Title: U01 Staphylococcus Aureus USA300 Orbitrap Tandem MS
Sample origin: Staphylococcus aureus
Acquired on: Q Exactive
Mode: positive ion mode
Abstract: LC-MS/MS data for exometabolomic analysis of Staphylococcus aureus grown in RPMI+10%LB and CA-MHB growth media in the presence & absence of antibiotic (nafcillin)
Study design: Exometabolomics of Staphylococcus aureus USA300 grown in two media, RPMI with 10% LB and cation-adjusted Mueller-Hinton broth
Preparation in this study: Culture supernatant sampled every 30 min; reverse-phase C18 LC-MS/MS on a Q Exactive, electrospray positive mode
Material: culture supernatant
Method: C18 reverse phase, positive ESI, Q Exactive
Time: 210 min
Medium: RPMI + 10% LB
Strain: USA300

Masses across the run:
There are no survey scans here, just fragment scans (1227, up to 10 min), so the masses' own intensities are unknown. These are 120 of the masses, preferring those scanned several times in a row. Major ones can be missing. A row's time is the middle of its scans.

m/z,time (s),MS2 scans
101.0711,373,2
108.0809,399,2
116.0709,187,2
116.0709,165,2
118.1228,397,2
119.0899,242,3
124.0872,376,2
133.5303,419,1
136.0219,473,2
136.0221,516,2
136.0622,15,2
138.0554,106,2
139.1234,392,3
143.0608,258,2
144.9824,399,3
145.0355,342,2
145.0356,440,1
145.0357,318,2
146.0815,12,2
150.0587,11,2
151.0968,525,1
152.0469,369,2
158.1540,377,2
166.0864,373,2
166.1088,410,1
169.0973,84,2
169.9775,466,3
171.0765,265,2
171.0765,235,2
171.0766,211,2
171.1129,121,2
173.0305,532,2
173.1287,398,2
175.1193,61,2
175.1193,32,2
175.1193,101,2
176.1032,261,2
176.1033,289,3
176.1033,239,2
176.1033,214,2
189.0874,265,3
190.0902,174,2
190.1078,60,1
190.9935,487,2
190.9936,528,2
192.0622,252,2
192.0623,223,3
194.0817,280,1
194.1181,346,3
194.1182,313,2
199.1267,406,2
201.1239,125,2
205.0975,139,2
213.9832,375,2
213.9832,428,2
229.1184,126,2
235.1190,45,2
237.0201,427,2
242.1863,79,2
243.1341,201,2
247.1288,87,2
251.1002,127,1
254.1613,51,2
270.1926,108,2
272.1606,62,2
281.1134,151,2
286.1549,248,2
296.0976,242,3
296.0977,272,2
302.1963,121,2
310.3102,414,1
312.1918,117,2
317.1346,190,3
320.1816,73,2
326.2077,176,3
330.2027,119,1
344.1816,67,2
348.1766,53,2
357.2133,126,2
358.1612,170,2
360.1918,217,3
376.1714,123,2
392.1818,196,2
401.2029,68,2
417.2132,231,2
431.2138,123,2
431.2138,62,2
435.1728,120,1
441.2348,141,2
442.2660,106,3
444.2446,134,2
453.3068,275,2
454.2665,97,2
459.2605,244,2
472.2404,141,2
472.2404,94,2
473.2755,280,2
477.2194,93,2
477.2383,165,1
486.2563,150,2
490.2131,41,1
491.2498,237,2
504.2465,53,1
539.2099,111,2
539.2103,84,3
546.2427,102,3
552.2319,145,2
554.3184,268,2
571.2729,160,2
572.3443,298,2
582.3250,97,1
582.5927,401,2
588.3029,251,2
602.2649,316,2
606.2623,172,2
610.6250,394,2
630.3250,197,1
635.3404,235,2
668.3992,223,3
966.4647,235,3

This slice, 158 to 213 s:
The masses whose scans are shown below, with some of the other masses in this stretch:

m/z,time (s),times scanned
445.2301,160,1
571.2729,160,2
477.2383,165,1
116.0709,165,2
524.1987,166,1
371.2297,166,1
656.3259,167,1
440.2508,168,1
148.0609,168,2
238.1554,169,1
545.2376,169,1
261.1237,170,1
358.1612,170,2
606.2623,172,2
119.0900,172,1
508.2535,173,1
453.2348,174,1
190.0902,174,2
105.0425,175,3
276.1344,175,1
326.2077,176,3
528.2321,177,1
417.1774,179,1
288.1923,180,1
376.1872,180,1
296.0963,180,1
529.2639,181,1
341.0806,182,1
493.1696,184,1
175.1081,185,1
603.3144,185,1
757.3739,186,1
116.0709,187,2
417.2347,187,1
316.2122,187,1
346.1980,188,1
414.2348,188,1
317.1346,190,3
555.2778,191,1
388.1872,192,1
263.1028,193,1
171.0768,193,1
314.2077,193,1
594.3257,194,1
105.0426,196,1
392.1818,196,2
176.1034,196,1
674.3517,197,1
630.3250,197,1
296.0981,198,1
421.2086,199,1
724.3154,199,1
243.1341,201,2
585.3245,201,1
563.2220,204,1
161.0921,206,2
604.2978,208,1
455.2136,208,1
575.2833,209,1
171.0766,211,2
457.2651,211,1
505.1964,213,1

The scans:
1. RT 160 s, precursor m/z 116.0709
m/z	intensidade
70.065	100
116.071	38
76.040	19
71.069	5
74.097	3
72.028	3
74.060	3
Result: Composition C5H10NO2+; not identified further. Possibly formed in the source.

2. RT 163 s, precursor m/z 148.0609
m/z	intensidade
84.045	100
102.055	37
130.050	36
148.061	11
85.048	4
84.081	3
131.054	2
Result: [M+H]+ of glutamic acid (C5H9NO4); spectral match. NC(CCC(=O)O)C(=O)O

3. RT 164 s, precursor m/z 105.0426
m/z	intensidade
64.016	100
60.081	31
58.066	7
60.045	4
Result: No formula scored well. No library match.

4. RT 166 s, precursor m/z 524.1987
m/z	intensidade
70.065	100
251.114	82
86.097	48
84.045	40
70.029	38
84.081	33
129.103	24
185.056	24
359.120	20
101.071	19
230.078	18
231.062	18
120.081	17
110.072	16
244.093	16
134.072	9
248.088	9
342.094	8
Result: Fragments with one fitting formula: 86.097 C5H12N+, 84.081 C5H10N+, 84.045 C4H6NO+, 70.065 C4H8N+, 70.029 C3H4NO+. Possible markers: 86.097 (leucine or isoleucine immonium), 84.081 (lysine or pipecolate immonium), 84.045 (glutamate or glutamine fragment). No formula scored well. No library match.

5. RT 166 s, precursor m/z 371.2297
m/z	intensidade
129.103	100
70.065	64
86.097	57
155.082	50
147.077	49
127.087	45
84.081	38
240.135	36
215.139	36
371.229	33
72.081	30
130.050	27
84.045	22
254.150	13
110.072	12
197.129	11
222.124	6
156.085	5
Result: Composition C17H31N4O5+; not identified further.

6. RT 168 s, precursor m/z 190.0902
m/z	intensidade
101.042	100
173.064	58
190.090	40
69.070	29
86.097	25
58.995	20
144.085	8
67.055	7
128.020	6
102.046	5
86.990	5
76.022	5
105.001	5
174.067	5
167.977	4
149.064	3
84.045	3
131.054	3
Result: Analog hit: S-allyl-L-cysteine | C=CCSCC(N)C(=O)O | [M+H]+ | delta +28.0313 | +C2H4. Likely C8H15NO2S, observed as [M+H]+. The formula is firmer than the structure.

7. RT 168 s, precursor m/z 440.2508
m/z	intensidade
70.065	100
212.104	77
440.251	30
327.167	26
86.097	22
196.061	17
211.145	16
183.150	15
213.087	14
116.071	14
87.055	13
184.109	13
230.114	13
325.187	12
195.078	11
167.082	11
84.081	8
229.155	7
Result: C20H34N5O6+; most likely C20H33N5O6 as [M+H]+. No structure assigned.
Chance of each structure for C20H33N5O6 [M+H]+:
CCC(C)C(N)C(=O)N1CCCC1C(=O)NC(CC(N)=O)C(=O)N1CCCC1C(=O)O (in silico) (13%)
not listed (87%)

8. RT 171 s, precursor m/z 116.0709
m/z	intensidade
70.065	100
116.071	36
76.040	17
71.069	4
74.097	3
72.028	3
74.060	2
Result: Mass differences fit CH2O2 to 70.065. Likely Proline, O=C(O)C1CCCN1 (C5H9NO2, [M+H]+). Likely class: Carboxylic acids and derivatives.
Chance of each structure for C5H9NO2 [M+H]+:
Proline, O=C(O)C1CCCN1 (89%)
not listed (11%)

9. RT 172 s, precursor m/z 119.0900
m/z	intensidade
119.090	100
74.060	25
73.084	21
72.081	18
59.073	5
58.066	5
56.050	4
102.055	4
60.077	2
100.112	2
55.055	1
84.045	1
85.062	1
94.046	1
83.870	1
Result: Mass differences fit CH2O2 to 73.084. No formula scored well. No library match.

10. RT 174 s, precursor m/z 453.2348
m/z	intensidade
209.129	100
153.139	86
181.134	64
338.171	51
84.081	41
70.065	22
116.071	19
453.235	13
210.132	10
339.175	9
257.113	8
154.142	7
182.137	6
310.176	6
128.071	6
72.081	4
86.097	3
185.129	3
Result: C21H33N4O7+; most likely C21H32N4O7 as [M+H]+. No structure assigned. Likely class: Polypeptides.

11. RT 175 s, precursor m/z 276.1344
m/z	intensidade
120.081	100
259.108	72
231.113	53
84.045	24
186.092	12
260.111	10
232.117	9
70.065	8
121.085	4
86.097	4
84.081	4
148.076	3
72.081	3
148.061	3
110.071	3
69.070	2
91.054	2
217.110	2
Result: Composition C14H18N3O3+; not identified further. Likely class: Carboxylic acids and derivatives.

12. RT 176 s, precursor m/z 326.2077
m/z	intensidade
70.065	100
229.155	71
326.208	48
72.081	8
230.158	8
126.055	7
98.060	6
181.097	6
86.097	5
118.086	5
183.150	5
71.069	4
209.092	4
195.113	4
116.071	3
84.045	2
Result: Tentatively Pro-Pro-Ile, CCC(C)C(NC(=O)C1CCCN1C(=O)C1CCCN1)C(=O)O or a related isomer (C16H27N3O4, [M+H]+). Likely class: Polypeptides.
Chance of each structure for C16H27N3O4 [M+H]+:
Pro-Pro-Ile, CCC(C)C(NC(=O)C1CCCN1C(=O)C1CCCN1)C(=O)O (10%)
Pro-Pro-Leu, CC(C)CC(NC(=O)C1CCCN1C(=O)C1CCCN1)C(=O)O (8%)
not listed (82%)

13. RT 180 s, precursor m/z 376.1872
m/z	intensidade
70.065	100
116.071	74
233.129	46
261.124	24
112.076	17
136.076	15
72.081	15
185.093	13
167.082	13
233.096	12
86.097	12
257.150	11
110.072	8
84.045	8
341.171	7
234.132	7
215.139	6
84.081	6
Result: Fragments with one fitting formula: 136.076 C8H10NO+, 116.071 C5H10NO2+, 112.076 C6H10NO+, 72.081 C4H10N+, 70.065 C4H8N+. Possible markers: 136.076 (tyrosine immonium), 70.065 (proline immonium). Formula candidates: C19H26N3O5+ 0.51. If right, neutral C19H25N3O5, [M+H]+. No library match.

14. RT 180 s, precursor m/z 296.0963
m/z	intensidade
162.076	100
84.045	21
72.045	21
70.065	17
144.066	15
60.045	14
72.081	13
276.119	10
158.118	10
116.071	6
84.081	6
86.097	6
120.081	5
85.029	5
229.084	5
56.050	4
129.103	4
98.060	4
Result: C10H18NO9+; most likely C10H17NO9 as [M+H]+. No structure assigned.
Chance of each structure for C10H17NO9 [M+H]+:
malyl alpha-glucosaminide, NC1C(OC(CC(=O)O)C(=O)O)OC(CO)C(O)C1O (44%)
NC1C(OC(=O)C(O)CC(=O)O)OC(CO)C(O)C1O (7%)
not listed (49%)

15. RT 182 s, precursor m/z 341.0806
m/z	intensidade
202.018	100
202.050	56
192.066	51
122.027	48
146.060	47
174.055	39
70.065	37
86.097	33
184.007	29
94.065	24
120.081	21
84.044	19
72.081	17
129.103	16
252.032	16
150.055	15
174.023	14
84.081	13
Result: C14H17N2O6S+; most likely C14H16N2O6S as [M+H]+. No structure assigned.

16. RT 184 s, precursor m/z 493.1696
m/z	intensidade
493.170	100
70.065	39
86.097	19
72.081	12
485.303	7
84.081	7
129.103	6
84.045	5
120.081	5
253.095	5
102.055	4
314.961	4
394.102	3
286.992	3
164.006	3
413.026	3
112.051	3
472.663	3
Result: C20H30KN4O8+; most likely C20H30N4O8 as [M+K]+. No structure assigned. Another ion of the same compound would help confirm this.

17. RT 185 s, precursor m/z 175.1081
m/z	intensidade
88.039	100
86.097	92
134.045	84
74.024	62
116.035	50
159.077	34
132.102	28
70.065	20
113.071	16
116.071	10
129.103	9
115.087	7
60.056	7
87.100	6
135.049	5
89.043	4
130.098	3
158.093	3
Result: C7H15N2O3+; most likely C7H14N2O3 as [M+H]+. No structure assigned. Likely class: Carboxylic acids and derivatives.
Chance of each structure for C7H14N2O3 [M+H]+:
CC(C)CC(NC(N)=O)C(=O)O (21%)
not listed (79%)

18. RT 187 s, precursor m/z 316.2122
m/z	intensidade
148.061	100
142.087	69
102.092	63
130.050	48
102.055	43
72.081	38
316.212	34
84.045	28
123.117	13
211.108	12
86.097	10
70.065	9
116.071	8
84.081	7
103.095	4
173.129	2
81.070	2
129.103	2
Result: Tentatively Glu-C11:0, CCCCCCCCCCC(=O)NC(CCC(=O)O)C(=O)O or a related isomer (C16H29NO5, [M+H]+). Likely class: Carboxylic acids and derivatives.

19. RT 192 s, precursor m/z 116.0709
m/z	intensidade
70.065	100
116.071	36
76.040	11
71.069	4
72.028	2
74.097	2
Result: Mass differences fit CH2O2 to 70.065. Likely Proline, O=C(O)C1CCCN1 (C5H9NO2, [M+H]+).
Chance of each structure for C5H9NO2 [M+H]+:
Proline, O=C(O)C1CCCN1 (90%)
not listed (10%)

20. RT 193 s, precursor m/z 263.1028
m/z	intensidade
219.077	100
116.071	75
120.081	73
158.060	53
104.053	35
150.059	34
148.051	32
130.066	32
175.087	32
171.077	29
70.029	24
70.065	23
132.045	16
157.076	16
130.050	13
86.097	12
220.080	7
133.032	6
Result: C13H15N2O4+; most likely C13H14N2O4 as [M+H]+. No structure assigned.

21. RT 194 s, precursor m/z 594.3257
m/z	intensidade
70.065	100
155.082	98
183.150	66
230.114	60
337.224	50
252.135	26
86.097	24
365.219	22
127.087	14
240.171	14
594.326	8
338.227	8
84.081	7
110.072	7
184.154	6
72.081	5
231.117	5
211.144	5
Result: Tentatively CCC(C)C(NC(=O)C1CCCN1C(=O)CNC(=O)C1CCCN1)C(=O)N1CCCC1C(=O)NC(CC(N)=O)C(=O)O or a related isomer (C27H43N7O8, [M+H]+).

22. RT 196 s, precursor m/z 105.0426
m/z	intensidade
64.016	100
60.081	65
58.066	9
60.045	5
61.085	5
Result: Fragments with one fitting formula: 60.045 C2H6NO+. No formula scored well. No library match.

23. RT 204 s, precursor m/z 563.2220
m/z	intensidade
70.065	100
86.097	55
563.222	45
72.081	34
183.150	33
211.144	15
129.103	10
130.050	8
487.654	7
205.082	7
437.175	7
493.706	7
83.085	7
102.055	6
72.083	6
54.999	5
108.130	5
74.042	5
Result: Ion formula probably C23H36KN6O8+. Another ion of the same compound would help confirm this.

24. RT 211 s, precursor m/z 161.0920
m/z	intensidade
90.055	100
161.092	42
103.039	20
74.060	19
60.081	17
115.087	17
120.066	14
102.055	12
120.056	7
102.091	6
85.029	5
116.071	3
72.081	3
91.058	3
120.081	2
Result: Mass differences fit CH2O2 to 115.087. [M+H]+ of C6H12N2O3; probably alanyl-L-alanine, CC(N)C(=O)NC(C)C(=O)O or a near isomer. Likely class: Carboxylic acids and derivatives.

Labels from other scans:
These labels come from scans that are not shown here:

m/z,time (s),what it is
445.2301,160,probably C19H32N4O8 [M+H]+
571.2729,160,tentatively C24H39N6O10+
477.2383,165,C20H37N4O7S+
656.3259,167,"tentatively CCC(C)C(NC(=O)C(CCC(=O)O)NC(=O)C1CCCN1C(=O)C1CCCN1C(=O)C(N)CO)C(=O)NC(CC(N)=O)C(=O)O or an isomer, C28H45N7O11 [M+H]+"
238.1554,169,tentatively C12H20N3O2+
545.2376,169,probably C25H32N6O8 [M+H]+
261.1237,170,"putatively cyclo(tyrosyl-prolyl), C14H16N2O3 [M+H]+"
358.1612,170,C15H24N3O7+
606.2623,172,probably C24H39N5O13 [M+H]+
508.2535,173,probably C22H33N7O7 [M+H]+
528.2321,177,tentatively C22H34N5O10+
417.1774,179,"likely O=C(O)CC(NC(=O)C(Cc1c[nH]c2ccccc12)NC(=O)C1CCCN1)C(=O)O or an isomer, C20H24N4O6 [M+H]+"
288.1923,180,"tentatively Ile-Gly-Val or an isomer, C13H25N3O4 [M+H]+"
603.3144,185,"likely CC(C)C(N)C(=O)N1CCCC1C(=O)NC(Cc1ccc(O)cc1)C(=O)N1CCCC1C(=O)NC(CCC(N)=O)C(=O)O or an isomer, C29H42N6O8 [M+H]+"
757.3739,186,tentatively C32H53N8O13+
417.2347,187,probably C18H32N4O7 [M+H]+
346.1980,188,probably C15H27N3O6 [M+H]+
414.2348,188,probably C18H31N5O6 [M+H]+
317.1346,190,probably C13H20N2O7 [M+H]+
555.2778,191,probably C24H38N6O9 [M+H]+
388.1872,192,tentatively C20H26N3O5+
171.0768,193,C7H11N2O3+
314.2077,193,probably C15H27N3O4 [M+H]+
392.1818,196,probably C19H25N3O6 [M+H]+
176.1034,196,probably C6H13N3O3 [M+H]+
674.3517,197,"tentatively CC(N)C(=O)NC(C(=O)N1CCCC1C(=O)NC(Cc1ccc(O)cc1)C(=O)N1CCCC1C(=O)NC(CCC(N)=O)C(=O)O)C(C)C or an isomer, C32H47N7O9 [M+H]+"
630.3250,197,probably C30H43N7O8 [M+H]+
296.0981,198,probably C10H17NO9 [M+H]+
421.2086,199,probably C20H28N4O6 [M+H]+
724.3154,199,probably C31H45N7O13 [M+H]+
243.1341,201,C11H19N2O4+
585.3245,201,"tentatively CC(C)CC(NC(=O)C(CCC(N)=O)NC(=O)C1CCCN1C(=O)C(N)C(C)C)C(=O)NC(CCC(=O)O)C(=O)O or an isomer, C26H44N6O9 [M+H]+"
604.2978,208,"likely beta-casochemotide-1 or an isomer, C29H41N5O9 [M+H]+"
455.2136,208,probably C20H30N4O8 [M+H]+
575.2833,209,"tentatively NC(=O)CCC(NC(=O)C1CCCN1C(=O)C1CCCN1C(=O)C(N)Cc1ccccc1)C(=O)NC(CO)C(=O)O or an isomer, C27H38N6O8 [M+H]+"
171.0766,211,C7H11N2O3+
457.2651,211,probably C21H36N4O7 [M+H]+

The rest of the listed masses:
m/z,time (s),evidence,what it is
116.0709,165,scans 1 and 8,"likely Proline, C5H9NO2 [M+H]+"
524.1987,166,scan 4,not assigned
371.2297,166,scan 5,C17H31N4O5+
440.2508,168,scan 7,probably C20H33N5O6 [M+H]+
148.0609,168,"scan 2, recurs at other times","putatively glutamic acid, C5H9NO4 [M+H]+ (perhaps background, or a peak's tail)"
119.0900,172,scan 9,not assigned
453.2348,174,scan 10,probably C21H32N4O7 [M+H]+
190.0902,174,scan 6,probably C8H15NO2S [M+H]+
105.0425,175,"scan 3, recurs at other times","not assigned (perhaps background, or a peak's tail)"
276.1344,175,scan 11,C14H18N3O3+
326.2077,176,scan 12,"tentatively Pro-Pro-Ile or an isomer, C16H27N3O4 [M+H]+"
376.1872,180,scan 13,not assigned
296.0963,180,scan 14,probably C10H17NO9 [M+H]+
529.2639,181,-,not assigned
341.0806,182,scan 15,probably C14H16N2O6S [M+H]+
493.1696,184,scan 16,probably C20H30N4O8 [M+K]+
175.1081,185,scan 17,probably C7H14N2O3 [M+H]+
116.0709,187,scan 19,"likely Proline, C5H9NO2 [M+H]+"
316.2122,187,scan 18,"tentatively Glu-C11:0 or an isomer, C16H29NO5 [M+H]+"
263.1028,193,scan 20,probably C13H14N2O4 [M+H]+
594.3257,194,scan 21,"tentatively CCC(C)C(NC(=O)C1CCCN1C(=O)CNC(=O)C1CCCN1)C(=O)N1CCCC1C(=O)NC(CC(N)=O)C(=O)O or an isomer, C27H43N7O8 [M+H]+"
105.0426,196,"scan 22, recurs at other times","not assigned (perhaps background, or a peak's tail)"
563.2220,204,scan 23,tentatively C23H36KN6O8+
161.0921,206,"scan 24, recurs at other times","likely alanyl-L-alanine or an isomer, C6H12N2O3 [M+H]+ (perhaps background, or a peak's tail)"
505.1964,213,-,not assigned